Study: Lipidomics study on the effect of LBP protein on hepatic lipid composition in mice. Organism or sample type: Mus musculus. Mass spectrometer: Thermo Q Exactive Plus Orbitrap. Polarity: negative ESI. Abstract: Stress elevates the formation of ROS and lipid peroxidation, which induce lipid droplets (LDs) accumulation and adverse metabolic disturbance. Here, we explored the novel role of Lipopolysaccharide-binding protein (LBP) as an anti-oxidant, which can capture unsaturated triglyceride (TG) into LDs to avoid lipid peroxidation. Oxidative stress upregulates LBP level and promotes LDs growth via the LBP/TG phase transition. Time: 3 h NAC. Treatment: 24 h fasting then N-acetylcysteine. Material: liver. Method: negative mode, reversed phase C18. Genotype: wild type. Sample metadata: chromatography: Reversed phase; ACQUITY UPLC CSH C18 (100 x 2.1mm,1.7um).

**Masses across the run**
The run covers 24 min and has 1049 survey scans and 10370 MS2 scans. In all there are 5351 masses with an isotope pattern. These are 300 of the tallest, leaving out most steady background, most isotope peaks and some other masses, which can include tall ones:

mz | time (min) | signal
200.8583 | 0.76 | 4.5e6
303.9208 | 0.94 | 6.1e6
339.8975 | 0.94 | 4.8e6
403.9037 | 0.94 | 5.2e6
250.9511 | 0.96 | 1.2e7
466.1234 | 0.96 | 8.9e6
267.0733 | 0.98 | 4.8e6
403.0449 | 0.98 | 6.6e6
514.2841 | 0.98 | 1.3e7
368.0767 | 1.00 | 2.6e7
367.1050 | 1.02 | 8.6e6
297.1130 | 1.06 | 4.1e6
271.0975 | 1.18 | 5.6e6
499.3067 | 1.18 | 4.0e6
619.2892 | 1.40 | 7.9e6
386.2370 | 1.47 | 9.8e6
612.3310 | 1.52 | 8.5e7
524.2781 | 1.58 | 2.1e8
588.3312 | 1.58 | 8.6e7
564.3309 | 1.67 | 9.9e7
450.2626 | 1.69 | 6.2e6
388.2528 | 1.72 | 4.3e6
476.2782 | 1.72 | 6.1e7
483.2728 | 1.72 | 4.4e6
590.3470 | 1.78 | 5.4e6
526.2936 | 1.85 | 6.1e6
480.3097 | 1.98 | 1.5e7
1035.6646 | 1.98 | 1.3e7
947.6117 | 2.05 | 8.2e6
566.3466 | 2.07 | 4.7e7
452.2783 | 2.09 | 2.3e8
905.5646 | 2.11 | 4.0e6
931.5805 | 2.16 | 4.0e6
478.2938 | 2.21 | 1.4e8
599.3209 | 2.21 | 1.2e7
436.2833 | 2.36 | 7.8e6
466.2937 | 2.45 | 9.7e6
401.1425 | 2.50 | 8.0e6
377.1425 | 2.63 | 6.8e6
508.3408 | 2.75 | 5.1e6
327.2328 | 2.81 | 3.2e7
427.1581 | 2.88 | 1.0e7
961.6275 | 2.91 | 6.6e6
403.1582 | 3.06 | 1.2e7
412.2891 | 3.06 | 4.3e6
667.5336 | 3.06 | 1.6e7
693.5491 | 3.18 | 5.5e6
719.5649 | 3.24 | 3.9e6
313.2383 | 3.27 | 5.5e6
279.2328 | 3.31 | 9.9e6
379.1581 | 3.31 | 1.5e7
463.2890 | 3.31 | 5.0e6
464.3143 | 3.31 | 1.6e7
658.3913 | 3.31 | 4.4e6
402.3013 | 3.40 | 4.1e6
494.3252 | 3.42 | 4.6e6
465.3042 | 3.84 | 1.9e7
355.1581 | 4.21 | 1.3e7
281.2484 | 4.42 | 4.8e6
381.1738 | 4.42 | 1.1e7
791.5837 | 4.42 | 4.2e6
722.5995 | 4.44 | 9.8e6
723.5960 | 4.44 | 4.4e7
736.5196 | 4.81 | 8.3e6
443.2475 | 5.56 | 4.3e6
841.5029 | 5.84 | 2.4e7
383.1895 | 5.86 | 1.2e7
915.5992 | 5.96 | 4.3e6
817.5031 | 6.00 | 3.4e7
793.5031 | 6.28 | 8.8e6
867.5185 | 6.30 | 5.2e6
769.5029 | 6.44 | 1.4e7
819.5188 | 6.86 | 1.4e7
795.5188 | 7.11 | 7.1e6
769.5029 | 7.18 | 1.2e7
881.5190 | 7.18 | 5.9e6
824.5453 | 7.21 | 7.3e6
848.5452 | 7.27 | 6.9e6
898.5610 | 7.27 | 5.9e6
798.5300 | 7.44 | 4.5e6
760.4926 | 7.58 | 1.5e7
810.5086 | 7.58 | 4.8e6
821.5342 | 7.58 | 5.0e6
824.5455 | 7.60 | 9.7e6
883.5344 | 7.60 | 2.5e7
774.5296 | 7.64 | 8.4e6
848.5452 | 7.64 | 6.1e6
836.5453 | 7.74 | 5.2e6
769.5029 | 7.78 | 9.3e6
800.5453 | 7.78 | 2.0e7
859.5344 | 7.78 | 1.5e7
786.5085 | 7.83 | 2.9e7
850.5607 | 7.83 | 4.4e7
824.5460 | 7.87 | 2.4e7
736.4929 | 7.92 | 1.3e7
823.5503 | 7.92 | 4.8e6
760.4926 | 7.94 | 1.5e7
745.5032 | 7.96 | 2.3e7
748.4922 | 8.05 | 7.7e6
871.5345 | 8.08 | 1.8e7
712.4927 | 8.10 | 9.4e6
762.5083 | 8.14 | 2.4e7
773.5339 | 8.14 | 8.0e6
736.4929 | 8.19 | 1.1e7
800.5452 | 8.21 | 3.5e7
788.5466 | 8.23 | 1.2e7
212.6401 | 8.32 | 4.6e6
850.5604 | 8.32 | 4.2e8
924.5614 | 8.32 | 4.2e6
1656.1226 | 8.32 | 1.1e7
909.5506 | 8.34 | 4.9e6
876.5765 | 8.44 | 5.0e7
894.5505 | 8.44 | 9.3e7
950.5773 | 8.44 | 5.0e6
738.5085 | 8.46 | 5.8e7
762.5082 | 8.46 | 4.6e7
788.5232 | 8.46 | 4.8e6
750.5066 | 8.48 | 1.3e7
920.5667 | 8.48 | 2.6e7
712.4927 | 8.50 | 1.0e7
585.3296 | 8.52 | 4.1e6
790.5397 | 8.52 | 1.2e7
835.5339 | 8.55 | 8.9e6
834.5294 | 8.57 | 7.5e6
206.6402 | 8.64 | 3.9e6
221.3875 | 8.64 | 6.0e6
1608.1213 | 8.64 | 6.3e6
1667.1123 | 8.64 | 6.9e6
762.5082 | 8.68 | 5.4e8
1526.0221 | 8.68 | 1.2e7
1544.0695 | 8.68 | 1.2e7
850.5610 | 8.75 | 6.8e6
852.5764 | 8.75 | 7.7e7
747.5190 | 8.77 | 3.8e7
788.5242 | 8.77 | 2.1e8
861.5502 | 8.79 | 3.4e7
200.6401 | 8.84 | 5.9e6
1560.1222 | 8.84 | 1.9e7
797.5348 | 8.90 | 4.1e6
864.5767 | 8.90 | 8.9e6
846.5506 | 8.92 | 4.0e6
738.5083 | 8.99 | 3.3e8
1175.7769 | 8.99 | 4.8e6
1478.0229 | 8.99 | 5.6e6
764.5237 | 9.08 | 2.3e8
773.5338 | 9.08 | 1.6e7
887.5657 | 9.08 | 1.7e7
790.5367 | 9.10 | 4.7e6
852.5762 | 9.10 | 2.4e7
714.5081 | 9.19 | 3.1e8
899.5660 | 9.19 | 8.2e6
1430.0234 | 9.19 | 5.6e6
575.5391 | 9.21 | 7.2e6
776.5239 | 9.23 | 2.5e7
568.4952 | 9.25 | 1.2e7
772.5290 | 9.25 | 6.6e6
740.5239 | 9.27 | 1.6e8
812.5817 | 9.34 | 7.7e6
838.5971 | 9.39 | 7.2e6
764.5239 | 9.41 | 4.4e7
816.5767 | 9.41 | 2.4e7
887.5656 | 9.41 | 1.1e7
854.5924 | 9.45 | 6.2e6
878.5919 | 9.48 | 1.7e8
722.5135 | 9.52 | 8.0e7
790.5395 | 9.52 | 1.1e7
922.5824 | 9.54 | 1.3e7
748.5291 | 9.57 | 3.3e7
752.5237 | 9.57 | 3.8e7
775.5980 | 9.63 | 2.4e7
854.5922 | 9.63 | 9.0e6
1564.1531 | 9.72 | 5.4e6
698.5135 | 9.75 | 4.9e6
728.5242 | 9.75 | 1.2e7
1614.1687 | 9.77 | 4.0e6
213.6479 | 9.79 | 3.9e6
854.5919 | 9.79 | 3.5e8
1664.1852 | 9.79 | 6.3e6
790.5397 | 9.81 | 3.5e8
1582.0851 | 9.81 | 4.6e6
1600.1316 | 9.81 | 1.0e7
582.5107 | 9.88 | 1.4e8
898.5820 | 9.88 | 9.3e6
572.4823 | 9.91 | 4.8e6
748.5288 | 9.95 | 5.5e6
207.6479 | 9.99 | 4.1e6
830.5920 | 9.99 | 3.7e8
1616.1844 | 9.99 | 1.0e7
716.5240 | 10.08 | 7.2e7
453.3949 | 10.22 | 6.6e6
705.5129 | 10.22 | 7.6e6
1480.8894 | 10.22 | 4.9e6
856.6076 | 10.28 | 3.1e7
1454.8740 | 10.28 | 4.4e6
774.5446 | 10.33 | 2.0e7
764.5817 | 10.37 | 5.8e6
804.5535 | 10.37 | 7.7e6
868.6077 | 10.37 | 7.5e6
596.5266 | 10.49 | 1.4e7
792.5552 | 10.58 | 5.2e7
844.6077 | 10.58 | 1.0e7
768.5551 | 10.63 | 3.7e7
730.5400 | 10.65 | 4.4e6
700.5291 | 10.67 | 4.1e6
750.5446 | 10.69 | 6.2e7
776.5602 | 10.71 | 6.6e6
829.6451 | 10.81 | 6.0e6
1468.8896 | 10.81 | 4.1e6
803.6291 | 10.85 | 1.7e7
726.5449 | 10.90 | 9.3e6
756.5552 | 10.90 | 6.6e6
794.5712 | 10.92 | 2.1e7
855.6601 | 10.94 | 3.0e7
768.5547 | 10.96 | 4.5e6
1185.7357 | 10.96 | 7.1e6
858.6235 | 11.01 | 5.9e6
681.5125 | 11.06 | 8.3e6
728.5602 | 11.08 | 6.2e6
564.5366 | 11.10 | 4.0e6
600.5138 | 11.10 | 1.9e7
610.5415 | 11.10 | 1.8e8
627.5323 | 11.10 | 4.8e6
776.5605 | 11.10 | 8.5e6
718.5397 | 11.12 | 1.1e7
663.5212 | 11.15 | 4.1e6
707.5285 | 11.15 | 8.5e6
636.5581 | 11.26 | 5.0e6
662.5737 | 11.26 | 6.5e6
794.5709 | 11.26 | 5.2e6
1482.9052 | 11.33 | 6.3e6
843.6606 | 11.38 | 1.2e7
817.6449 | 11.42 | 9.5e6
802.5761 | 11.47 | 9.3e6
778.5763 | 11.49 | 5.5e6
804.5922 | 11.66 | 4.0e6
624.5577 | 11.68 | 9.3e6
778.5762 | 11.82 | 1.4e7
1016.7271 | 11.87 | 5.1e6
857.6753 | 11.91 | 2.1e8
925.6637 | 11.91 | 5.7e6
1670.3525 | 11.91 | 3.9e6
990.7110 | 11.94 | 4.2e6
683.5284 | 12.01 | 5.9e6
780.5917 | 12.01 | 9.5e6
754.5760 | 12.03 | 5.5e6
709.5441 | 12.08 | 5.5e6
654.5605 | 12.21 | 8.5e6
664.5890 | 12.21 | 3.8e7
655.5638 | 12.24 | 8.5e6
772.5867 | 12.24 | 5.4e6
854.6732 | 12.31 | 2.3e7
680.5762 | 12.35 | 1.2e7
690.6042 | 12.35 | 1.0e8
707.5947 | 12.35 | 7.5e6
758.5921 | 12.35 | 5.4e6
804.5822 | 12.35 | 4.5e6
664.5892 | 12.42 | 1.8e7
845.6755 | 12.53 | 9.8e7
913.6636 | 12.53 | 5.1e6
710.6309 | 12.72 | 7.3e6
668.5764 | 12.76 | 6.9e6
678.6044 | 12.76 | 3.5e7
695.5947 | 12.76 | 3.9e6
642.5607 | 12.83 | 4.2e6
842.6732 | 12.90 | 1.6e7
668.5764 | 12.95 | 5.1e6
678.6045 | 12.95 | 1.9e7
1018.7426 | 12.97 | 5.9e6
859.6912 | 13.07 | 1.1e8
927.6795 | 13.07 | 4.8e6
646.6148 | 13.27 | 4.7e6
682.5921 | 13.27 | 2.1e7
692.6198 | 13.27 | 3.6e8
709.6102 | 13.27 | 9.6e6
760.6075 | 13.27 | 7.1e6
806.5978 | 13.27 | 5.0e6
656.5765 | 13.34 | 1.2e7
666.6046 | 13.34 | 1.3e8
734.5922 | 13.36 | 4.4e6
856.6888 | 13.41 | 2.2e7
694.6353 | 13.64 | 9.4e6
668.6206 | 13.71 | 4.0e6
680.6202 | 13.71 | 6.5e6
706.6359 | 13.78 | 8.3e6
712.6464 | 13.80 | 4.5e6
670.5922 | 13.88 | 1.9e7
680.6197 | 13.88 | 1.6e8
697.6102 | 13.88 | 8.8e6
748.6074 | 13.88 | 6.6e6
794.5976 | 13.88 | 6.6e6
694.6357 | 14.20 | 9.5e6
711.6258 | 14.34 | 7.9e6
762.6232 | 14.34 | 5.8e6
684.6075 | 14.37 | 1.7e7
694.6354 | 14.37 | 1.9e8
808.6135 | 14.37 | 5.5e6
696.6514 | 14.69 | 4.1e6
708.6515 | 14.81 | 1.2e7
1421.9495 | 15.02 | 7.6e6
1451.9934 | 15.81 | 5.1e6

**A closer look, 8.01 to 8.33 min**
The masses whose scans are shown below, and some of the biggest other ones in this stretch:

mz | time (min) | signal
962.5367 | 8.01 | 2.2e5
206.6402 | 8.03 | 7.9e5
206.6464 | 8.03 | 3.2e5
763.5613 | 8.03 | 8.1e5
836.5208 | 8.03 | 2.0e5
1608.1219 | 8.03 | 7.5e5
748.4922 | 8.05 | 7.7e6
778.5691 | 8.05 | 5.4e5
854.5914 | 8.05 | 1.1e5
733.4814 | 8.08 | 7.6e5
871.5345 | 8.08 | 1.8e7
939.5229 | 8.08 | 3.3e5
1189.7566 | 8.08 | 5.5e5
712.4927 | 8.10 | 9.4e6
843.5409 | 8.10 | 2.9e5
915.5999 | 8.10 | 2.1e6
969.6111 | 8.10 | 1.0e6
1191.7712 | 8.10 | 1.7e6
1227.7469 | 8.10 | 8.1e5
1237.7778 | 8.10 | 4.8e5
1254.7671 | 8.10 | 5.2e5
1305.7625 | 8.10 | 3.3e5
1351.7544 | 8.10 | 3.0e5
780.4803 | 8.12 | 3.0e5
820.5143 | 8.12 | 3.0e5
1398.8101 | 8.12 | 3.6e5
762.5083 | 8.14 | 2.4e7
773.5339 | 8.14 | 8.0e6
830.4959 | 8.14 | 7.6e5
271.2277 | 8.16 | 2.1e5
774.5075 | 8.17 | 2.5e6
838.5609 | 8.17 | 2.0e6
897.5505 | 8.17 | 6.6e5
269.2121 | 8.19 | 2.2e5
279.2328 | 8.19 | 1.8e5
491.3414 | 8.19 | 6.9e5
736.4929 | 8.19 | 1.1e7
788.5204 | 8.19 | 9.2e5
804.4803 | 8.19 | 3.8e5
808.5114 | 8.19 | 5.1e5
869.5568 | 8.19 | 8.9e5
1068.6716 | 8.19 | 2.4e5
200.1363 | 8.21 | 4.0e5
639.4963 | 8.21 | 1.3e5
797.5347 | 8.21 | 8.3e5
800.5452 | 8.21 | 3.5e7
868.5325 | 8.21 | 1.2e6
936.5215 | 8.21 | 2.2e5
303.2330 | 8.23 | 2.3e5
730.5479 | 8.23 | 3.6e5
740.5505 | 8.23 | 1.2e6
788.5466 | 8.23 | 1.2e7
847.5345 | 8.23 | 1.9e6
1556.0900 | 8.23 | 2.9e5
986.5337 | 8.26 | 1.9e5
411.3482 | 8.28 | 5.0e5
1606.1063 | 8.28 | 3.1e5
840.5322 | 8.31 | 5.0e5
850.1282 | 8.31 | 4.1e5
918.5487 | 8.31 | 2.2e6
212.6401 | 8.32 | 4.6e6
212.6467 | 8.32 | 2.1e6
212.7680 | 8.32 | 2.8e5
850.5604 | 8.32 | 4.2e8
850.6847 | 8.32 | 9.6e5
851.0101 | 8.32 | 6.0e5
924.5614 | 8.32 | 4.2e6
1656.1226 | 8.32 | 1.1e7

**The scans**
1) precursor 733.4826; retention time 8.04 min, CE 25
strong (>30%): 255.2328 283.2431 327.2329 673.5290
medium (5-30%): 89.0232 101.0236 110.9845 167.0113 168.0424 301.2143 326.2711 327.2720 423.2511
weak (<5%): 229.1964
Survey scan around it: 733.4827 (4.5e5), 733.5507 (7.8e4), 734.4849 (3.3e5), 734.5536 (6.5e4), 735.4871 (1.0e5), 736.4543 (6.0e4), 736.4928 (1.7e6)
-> Ion formula C42H70O8P-; adduct and structure open. Class: Glycerophospholipids.
Fragment ions: 423.2511: C20H40O7P- | 327.2329: C22H31O2- | 283.2431: C21H31- | 255.2328: C16H31O2- | 229.1964: C17H25- | 167.0113: C4H8O5P- | 110.9845: CH4O4P- | 101.0236: C4H5O3-

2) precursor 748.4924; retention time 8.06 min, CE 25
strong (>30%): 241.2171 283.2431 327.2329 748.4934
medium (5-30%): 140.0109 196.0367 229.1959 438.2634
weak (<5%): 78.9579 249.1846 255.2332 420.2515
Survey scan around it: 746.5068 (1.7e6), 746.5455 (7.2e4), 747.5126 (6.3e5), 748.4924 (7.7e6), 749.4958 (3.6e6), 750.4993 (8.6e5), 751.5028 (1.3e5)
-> phosphatidylethanolamine; PE 15:0_22:6; C42H72NO8P; [M-H]-.
Fragment ions: 748.4934: precursor | 327.2329: C22H31O2- | 283.2431: C21H31- | 241.2171: C15H29O2- | 229.1959: C17H25- | 140.0109: C2H7NO4P-

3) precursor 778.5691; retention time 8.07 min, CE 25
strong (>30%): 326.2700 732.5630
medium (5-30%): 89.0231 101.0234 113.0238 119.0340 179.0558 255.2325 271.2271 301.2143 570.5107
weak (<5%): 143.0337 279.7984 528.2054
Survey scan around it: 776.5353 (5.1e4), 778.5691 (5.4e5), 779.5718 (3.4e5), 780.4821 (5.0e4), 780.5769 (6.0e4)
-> Ion formula C41H80NO12-; adduct and structure open.
Fragment ions: 732.5630: C40H78NO10- | 570.5107: C34H68NO5- | 326.2700: C19H36NO3- | 271.2271: C16H31O3- | 255.2325: C16H31O2- | 179.0558: C6H11O6- | 119.0340: C4H7O4- | 113.0238: C5H5O3- | 101.0234: C4H5O3-

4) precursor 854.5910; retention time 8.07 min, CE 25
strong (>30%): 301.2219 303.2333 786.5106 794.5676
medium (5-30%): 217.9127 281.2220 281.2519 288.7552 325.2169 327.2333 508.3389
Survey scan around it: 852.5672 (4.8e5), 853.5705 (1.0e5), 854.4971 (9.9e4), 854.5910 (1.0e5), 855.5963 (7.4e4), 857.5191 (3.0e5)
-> A weak lead: PC 38:4, C46H84NO8P, [M+HCOO]-.
Fragment ions: 794.5676: C45H81NO8P- | 508.3389: C25H51NO7P- | 327.2333: C22H31O2- | 325.2169: C22H29O2- | 303.2333: C20H31O2-

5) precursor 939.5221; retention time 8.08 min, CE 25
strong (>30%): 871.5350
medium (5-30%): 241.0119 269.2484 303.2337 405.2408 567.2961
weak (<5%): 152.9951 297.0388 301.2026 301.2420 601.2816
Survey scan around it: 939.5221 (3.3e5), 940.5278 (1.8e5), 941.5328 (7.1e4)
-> A weak lead: PI 37:4, C46H81O13P, [M-H+HCOONa]-. Another ion of the same compound would help confirm this.
Fragment ions: 871.5350: C46H80O13P- | 303.2337: C20H31O2- | 269.2484: C17H33O2-

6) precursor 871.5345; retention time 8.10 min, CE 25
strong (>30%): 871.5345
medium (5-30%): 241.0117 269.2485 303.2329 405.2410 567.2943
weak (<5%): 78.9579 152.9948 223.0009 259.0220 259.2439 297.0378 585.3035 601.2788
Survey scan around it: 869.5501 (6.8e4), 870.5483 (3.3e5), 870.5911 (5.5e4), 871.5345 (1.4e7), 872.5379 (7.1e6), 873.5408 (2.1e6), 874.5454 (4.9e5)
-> Elutes with scan 5, and the two masses fit one molecule, C46H81O13P, as [M-H+HCOONa]- there and [M-H]- here. PI 17:0_20:4, C46H81O13P, [M-H]-; phosphatidylinositol by its class-specific fragments.
Fragment ions: 871.5345: precursor | 601.2788: C29H46O11P- | 585.3035: C26H50O12P- | 567.2943: C26H48O11P- | 405.2410: C20H38O6P- | 303.2329: C20H31O2- | 297.0378: C9H14O9P- | 269.2485: C17H33O2- | 259.2439: C19H31- | 259.0220: C6H12O9P- | 241.0117: C6H10O8P- | 223.0009: C6H8O7P- | 152.9948: C3H6O5P-

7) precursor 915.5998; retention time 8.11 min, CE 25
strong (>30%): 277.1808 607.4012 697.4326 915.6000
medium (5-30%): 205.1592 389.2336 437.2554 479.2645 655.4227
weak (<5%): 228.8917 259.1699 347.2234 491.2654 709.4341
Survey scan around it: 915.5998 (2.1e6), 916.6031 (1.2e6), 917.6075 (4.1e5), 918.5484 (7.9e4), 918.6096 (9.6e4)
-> [M-H]- of C56H84O10; a weak lead is CC(C)(C)c1cc(CCC(=O)OCC(CO)(COC(=O)CCc2cc(C(C)(C)C)c(O)c(C(C)(C)C)c2)COC(=O)CCc2cc(C(C)(C)C)c(O)c(C(C)(C)C)c2)cc(C(C)(C)C)c1O or something close to it. Class: Benzene and substituted derivatives.
Possible structures for C56H84O10 [M-H]- (probability): CC(C)(C)c1cc(CCC(=O)OCC(CO)(COC(=O)CCc2cc(C(C)(C)C)c(O)c(C(C)(C)C)c2)COC(=O)CCc2cc(C(C)(C)C)c(O)c(C(C)(C)C)c2)cc(C(C)(C)C)c1O, p=0.37 | other, p=0.63
Fragment ions: 915.6000: precursor | 697.4326: C41H61O9- | 655.4227: C39H59O8- | 607.4012: C38H55O6- | 479.2645: C26H39O8- | 437.2554: C24H37O7- | 389.2336: C23H33O5- | 277.1808: C17H25O3- | 259.1699: C17H23O2- | 205.1592: C14H21O-

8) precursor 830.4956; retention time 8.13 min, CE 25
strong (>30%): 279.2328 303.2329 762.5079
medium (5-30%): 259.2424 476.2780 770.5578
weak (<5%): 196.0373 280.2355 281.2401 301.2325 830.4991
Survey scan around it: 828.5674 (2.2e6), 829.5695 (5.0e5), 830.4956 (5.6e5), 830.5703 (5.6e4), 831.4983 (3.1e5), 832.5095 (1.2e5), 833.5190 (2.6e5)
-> Likely the lipid PS 38:5 (C44H76NO10P, [M+Na-2H]-). Another ion of the same compound would help confirm this.
Fragment ions: 830.4991: precursor | 762.5079: C43H73NO8P- | 303.2329: C20H31O2- | 279.2328: C18H31O2- | 259.2424: C19H31-

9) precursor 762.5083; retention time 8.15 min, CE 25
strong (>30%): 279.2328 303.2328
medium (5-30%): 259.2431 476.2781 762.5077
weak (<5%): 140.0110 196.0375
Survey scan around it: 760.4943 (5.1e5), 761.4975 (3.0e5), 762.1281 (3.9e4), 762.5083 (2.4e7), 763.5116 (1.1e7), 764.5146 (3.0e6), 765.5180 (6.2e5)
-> Level 3: PE 18:2_20:4 | C43H74NO8P | [M-H]-.
Fragment ions: 762.5077: precursor | 476.2781: C23H43NO7P- | 303.2328: C20H31O2- | 279.2328: C18H31O2- | 259.2431: C19H31-

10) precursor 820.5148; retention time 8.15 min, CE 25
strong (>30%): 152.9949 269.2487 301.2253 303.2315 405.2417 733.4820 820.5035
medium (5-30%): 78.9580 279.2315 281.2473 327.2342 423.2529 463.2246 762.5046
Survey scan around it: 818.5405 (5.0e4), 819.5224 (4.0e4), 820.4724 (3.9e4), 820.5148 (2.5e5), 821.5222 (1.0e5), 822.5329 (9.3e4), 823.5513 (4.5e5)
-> [M-H]- of PS 17:0_22:6, C45H76NO10P (rule-based lipid annotation).
Fragment ions: 820.5035: precursor | 733.4820: C42H70O8P- | 463.2246: C25H36O6P- | 423.2529: C27H35O4- | 405.2417: C20H38O6P- | 269.2487: C17H33O2- | 152.9949: C3H6O5P-

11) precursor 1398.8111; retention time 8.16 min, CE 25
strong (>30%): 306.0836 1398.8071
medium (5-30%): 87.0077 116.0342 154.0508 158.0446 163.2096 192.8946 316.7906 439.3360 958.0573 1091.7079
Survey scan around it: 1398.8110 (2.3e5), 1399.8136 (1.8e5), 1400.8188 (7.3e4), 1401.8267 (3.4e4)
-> Ion C67H120N3O27-, likely [M-H]- of C67H121N3O27; structure open. Class: Sphingolipids. A better scan would help confirm this.
Possible structures for C67H121N3O27 [M-H]- (probability): CCCCCCCCCCCCCC=CC(O)C(COC1OC(CO)C(OC2OC(CO)C(OC3OC(CO)C(O)C(O)C3NC(C)=O)C(OC3(C(=O)O)CC(O)C(NC(=O)CO)C(C(O)C(O)CO)O3)C2O)C(O)C1O)NC(=O)CCCCCCCCCCCCCCCCC, p=0.40 | GM2 t18:0/18:1, CCCCCCCCC=CCCCCCCCC(=O)NC(COC1OC(CO)C(OC2OC(CO)C(OC3OC(CO)C(O)C(O)C3NC(C)=O)C(OC3(C(=O)O)CC(O)C(NC(C)=O)C(C(O)C(O)CO)O3)C2O)C(O)C1O)C(O)C(O)CCCCCCCCCCCCCC, p=0.03 | other, p=0.57
Fragment ions: 1398.8071: precursor | 439.3360: C33H43- | 306.0836: C11H16NO9- | 154.0508: C7H8NO3-

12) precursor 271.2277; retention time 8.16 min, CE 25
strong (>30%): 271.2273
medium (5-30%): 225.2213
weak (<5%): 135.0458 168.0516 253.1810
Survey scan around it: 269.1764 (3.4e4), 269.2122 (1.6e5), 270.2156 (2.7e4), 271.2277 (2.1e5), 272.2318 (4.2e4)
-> Ion formula C16H31O3-; adduct and structure open.

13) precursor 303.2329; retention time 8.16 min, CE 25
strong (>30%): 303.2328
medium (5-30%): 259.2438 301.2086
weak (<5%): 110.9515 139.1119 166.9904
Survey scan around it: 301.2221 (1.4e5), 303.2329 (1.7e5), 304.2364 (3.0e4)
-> Tentative composition C20H31O2-. May be an in-source fragment.

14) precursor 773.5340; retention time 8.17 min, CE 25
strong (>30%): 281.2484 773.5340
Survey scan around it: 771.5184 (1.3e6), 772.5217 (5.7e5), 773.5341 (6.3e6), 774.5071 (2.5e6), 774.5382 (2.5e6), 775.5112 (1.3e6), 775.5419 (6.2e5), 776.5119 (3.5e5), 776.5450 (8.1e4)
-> Ion C42H78O10P-, likely [M-H]- of C42H79O10P; structure open. Class: Glycerophospholipids.
Fragment ions: 773.5340: precursor | 281.2484: C18H33O2-

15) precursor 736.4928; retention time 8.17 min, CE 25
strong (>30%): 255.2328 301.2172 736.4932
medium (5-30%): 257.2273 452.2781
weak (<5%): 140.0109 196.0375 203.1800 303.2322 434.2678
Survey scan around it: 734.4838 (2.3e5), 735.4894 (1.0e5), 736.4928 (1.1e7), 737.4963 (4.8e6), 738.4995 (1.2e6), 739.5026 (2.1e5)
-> The fragments point to phosphatidylethanolamine: PE 16:0_20:5, C41H72NO8P, [M-H]-.
Fragment ions: 736.4932: precursor | 452.2781: C21H43NO7P- | 303.2322: C20H31O2- | 301.2172: C20H29O2- | 257.2273: C19H29- | 255.2328: C16H31O2- | 196.0375: C5H11NO5P- | 140.0109: C2H7NO4P-

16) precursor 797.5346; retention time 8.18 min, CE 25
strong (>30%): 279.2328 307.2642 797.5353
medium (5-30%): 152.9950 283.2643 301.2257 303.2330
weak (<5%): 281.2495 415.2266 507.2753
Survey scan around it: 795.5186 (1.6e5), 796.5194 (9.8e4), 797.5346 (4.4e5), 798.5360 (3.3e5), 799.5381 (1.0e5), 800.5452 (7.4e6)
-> The fragments point to phosphatidylglycerol (or its isomer BMP): PG 18:2_20:2, C44H79O10P, [M-H]-.
Fragment ions: 797.5353: precursor | 307.2642: C20H35O2- | 303.2330: C20H31O2- | 283.2643: C18H35O2- | 279.2328: C18H31O2- | 152.9950: C3H6O5P-

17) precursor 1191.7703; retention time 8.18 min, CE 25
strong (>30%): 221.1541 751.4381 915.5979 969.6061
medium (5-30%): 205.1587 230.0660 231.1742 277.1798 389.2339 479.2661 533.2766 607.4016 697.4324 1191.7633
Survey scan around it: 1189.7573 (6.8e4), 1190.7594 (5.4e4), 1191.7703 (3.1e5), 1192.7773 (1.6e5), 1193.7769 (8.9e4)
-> Tentative composition C73H107O13-.
Fragment ions: 1191.7633: precursor | 969.6061: C59H85O11- | 915.5979: C56H83O10- | 697.4324: C41H61O9- | 389.2339: C23H33O5- | 277.1798: C17H25O3- | 221.1541: C14H21O2- | 205.1587: C14H21O-

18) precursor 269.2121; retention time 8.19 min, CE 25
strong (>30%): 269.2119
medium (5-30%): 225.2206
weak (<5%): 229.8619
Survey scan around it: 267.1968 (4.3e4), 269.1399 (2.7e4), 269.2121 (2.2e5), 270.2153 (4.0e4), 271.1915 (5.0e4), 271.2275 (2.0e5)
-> Ion formula C16H29O3-; adduct and structure open. A better scan would help confirm this.

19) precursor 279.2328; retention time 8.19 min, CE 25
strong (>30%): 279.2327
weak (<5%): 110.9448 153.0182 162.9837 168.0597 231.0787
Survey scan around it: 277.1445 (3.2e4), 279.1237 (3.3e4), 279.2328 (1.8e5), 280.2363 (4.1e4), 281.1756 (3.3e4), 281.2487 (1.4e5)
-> Tentative composition C18H31O2-. A better scan would help confirm this.

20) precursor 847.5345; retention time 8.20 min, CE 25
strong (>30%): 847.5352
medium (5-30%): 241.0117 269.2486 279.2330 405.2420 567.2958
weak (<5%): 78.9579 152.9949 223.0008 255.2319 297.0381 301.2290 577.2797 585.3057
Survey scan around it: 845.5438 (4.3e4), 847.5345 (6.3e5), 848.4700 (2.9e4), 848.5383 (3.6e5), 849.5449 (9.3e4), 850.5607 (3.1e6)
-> PI 17:0_18:2, C44H81O13P, [M-H]-; phosphatidylinositol by its class-specific fragments.
Fragment ions: 847.5352: precursor | 585.3057: C26H50O12P- | 297.0381: C9H14O9P- | 279.2330: C18H31O2- | 269.2486: C17H33O2- | 255.2319: C16H31O2- | 241.0117: C6H10O8P- | 223.0008: C6H8O7P- | 152.9949: C3H6O5P-

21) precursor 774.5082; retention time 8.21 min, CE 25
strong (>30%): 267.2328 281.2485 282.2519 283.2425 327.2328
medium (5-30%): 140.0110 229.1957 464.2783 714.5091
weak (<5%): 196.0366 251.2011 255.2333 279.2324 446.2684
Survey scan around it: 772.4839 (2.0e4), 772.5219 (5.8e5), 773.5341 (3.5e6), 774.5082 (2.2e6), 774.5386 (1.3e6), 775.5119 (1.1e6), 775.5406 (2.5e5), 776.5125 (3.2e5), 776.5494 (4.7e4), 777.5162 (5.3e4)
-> Lipid: PE 17:1_22:6 (C44H74NO8P, [M-H]-).
Fragment ions: 464.2783: C22H43NO7P- | 327.2328: C22H31O2- | 283.2425: C21H31- | 281.2485: C18H33O2- | 279.2324: C18H31O2- | 267.2328: C17H31O2- | 251.2011: C16H27O2- | 229.1957: C17H25- | 140.0110: C2H7NO4P-

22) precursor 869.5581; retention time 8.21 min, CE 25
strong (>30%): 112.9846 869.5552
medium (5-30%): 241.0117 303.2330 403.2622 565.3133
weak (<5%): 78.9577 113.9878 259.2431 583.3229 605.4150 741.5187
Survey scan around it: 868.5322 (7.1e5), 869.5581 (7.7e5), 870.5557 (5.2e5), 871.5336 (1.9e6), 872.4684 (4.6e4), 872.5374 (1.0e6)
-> Ion formula C47H82O12P-; adduct and structure open. Class: Glycerophospholipids.
Fragment ions: 869.5552: precursor | 565.3133: C27H50O10P- | 403.2622: C21H40O5P- | 303.2330: C20H31O2- | 241.0117: C6H10O8P-

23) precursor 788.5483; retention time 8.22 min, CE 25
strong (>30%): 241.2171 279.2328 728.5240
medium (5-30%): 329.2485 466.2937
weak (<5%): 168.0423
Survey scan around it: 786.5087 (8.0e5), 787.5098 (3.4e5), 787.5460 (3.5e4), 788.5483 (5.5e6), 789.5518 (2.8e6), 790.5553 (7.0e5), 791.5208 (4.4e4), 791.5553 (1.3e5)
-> Ion C42H79NO10P-, likely [M+HCOO]- of C41H78NO8P; structure open.
Fragment ions: 728.5240: C40H75NO8P- | 466.2937: C22H45NO7P- | 329.2485: C22H33O2- | 279.2328: C18H31O2- | 241.2171: C15H29O2-

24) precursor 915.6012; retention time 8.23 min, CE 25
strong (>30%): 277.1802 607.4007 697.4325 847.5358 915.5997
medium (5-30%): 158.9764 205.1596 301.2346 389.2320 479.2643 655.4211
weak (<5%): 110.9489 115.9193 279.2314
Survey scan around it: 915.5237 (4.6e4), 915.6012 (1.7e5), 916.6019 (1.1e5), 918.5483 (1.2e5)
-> Comes out with scan 17, whose fragments include this mass, so it may be a piece broken off in the ion source. Without that clue: [M-H]- of C56H84O10; a weak lead is CC(C)(C)c1cc(CCC(=O)OCC(CO)(COC(=O)CCc2cc(C(C)(C)C)c(O)c(C(C)(C)C)c2)COC(=O)CCc2cc(C(C)(C)C)c(O)c(C(C)(C)C)c2)cc(C(C)(C)C)c1O or something close to it. Class: Benzene and substituted derivatives.
Possible structures for C56H84O10 [M-H]- (probability): CC(C)(C)c1cc(CCC(=O)OCC(CO)(COC(=O)CCc2cc(C(C)(C)C)c(O)c(C(C)(C)C)c2)COC(=O)CCc2cc(C(C)(C)C)c(O)c(C(C)(C)C)c2)cc(C(C)(C)C)c1O, p=0.35 | other, p=0.65
Fragment ions: 915.5997: precursor | 847.5358: C51H75O10- | 697.4325: C41H61O9- | 655.4211: C39H59O8- | 607.4007: C38H55O6- | 479.2643: C26H39O8- | 389.2320: C23H33O5- | 277.1802: C17H25O3- | 205.1596: C14H21O-

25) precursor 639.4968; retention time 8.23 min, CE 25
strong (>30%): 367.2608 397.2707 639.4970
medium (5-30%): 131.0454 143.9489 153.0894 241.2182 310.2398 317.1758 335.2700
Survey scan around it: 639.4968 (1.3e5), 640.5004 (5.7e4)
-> Tentative composition C36H67N2O7-. Class: Carboxylic acids and derivatives.
Fragment ions: 639.4970: precursor | 397.2707: C21H37N2O5- | 367.2608: C20H35N2O4- | 335.2700: C20H35N2O2- | 317.1758: C19H25O4- | 131.0454: C4H7N2O3-

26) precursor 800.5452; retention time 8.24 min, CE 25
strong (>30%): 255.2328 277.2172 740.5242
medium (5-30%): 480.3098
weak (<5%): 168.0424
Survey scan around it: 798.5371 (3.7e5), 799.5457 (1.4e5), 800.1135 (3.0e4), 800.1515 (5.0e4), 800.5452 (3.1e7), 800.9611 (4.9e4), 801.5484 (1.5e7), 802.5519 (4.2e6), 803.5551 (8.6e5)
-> The fragments point to phosphatidylcholine: PC 16:0_18:3, C42H78NO8P, [M+HCOO]-.
Fragment ions: 740.5242: C41H75NO8P- | 480.3098: C23H47NO7P- | 277.2172: C18H29O2- | 255.2328: C16H31O2-

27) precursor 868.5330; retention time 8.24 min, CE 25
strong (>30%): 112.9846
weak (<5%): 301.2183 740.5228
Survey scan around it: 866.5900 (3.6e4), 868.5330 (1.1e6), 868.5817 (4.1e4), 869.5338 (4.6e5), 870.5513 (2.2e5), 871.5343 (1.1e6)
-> Appears at about the same time as scan 26, and the two masses fit one molecule, C42H78NO8P, as [M+HCOO]- there and [M+HCOO+HCOONa]- here. The ion is then C44H80NNaO12P-.
Fragment ions: 112.9846: C2H2NaO4-

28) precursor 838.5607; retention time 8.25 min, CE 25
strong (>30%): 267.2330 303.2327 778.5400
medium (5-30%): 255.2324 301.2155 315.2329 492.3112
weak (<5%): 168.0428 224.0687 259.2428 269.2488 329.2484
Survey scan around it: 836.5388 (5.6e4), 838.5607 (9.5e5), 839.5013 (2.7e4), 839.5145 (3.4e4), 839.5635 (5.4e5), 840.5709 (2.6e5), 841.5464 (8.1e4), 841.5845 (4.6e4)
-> PC 17:1_20:4, C45H80NO8P, [M+HCOO]-; phosphatidylcholine by its class-specific fragments.
Fragment ions: 778.5400: C44H77NO8P- | 315.2329: C21H31O2- | 303.2327: C20H31O2- | 267.2330: C17H31O2- | 259.2428: C19H31- | 255.2324: C16H31O2-

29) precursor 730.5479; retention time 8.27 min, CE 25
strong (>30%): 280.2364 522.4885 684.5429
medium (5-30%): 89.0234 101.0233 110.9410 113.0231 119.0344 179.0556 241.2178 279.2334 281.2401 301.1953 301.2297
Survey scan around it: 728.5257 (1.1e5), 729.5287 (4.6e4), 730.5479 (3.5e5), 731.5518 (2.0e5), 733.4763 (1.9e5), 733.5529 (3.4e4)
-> Ion formula C40H76NO10-; adduct and structure open. Class: Sphingolipids.
Fragment ions: 684.5429: C39H74NO8- | 522.4885: C33H64NO3- | 301.1953: C23H25- | 279.2334: C18H31O2- | 241.2178: C15H29O2- | 179.0556: C6H11O6- | 119.0344: C4H7O4- | 89.0234: C3H5O3-

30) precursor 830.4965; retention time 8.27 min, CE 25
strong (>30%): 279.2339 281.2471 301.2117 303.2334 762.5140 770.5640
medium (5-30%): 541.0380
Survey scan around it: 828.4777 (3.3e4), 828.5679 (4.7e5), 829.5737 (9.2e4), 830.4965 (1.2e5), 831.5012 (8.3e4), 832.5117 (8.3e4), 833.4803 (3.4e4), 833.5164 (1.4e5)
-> Elutes with scan 9, and together they fit one molecule, C43H74NO8P, as [M-H]- there and [M-H+HCOONa]- here. The ion is then C44H74NNaO10P-.

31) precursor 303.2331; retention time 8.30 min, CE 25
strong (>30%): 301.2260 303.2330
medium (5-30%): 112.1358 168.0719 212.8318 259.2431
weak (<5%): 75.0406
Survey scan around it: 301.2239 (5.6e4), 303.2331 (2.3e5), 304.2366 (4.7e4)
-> Ion formula C20H31O2-; adduct and structure open. A better scan would help confirm this.

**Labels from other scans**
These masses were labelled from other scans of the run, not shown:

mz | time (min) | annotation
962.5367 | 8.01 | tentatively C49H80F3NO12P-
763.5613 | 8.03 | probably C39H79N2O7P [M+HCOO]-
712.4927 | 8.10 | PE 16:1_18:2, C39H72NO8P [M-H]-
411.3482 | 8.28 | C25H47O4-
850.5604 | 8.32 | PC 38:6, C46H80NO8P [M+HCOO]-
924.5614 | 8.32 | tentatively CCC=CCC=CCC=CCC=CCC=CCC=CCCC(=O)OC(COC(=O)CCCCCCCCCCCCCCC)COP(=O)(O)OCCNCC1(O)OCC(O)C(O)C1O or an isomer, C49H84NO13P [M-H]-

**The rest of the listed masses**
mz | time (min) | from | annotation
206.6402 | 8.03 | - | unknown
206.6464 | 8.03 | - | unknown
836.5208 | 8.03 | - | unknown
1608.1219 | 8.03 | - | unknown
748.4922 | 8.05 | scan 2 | PE 15:0_22:6, C42H72NO8P [M-H]-
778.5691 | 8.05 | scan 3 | C41H80NO12-
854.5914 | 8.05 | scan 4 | tentatively PC 38:4, C46H84NO8P [M+HCOO]-
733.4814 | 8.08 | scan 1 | C42H70O8P-
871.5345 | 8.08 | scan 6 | PI 17:0_20:4, C46H81O13P [M-H]-
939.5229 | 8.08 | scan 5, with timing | probably [M-H+HCOONa]- of the molecule that gives 871.5345 (PI 17:0_20:4)
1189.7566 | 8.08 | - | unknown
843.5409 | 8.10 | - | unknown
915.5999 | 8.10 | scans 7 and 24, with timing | tentatively CC(C)(C)c1cc(CCC(=O)OCC(CO)(COC(=O)CCc2cc(C(C)(C)C)c(O)c(C(C)(C)C)c2)COC(=O)CCc2cc(C(C)(C)C)c(O)c(C(C)(C)C)c2)cc(C(C)(C)C)c1O or an isomer, C56H84O10 [M-H]-, usually a lab contaminant, though it may just be an in-source fragment of the molecule that gives 1191.7712 (tentatively C73H108O13)
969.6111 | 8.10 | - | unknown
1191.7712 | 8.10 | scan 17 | tentatively C73H107O13-, which with 1237.7778, 1227.7469, 1254.7671 and 1305.7625 fits [M-H]- of C73H108O13
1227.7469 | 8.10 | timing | probably [M+Cl]- of the molecule that gives 1191.7712 (tentatively C73H108O13)
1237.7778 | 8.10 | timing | probably [M+HCOO]- of the molecule that gives 1191.7712 (tentatively C73H108O13)
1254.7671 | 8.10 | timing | probably [M+NO3]- of the molecule that gives 1191.7712 (tentatively C73H108O13)
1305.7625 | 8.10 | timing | probably [M+CF3COO]- of the molecule that gives 1191.7712 (tentatively C73H108O13)
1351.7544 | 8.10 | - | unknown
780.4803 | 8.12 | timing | probably [M-H+HCOONa]- of the molecule that gives 712.4927 (PE 16:1_18:2)
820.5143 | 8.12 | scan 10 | PS 17:0_22:6, C45H76NO10P [M-H]-
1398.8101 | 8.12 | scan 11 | probably C67H121N3O27 [M-H]-
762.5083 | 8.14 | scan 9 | PE 18:2_20:4, C43H74NO8P [M-H]-
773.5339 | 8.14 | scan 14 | probably C42H79O10P [M-H]-
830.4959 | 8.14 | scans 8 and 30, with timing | likely PS 38:5, C44H76NO10P [M+Na-2H]-, though it may just be [M-H+HCOONa]- of the molecule that gives 762.5083 (PE 18:2_20:4)
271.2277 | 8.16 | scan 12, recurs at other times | probably C16H31O3- (perhaps background, or a peak's tail)
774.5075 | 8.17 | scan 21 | PE 17:1_22:6, C44H74NO8P [M-H]-
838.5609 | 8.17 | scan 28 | PC 17:1_20:4, C45H80NO8P [M+HCOO]-
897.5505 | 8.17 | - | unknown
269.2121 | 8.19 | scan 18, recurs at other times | probably C16H29O3- (perhaps background, or a peak's tail)
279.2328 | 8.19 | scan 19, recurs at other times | tentatively C18H31O2- (perhaps background, or a peak's tail)
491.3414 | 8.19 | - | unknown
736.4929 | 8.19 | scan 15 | PE 16:0_20:5, C41H72NO8P [M-H]-
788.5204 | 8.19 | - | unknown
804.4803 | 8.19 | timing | probably [M-H+HCOONa]- of the molecule that gives 736.4929 (PE 16:0_20:5)
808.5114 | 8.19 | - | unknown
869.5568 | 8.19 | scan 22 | C47H82O12P-
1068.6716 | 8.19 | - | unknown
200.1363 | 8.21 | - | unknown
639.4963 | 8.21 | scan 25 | tentatively C36H67N2O7-
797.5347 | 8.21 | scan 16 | PG 18:2_20:2 or its isomer BMP, C44H79O10P [M-H]-
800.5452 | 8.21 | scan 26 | PC 16:0_18:3, C42H78NO8P [M+HCOO]-
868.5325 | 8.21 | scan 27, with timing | probably [M+HCOO+HCOONa]- of the molecule that gives 800.5452 (PC 16:0_18:3)
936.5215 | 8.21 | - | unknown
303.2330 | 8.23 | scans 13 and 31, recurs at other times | tentatively C20H31O2- (perhaps background, or a peak's tail)
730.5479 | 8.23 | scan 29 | C40H76NO10-
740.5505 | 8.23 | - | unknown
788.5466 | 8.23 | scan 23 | probably C41H78NO8P [M+HCOO]-
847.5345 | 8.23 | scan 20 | PI 17:0_18:2, C44H81O13P [M-H]-
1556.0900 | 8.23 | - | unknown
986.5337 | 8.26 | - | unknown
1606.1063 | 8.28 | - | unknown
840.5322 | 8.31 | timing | probably [M+Cl]- of the molecule that gives 850.5604 (PC 38:6)
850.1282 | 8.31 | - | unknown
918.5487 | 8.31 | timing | probably [M+HCOO+HCOONa]- of the molecule that gives 850.5604 (PC 38:6)
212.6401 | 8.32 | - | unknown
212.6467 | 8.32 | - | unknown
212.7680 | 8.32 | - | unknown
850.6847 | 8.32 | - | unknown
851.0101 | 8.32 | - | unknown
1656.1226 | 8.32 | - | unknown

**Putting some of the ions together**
- At 8.08 min, 2 masses probably come from one molecule, PI 17:0_20:4 (C46H81O13P): 871.5345 [M-H]- and 939.5229 [M-H+HCOONa]-.
- At 8.10 min, 2 masses probably come from one molecule, PE 16:1_18:2 (C39H72NO8P): 712.4927 [M-H]- and 780.4803 [M-H+HCOONa]-.
- At 8.10 min, 5 masses probably come from one molecule, C73H108O13: 1191.7712 [M-H]-, 1237.7778 [M+HCOO]-, 1227.7469 [M+Cl]-, 1254.7671 [M+NO3]- and 1305.7625 [M+CF3COO]-.
- At 8.19 min, 2 masses probably come from one molecule, PE 16:0_20:5 (C41H72NO8P): 736.4929 [M-H]- and 804.4803 [M-H+HCOONa]-.
- At 8.21 min, 2 masses probably come from one molecule, PC 16:0_18:3 (C42H78NO8P): 800.5452 [M+HCOO]- and 868.5325 [M+HCOO+HCOONa]-.
- At 8.32 min, 3 masses probably come from one molecule, PC 38:6 (C46H80NO8P): 850.5604 [M+HCOO]-, 840.5322 [M+Cl]- and 918.5487 [M+HCOO+HCOONa]-.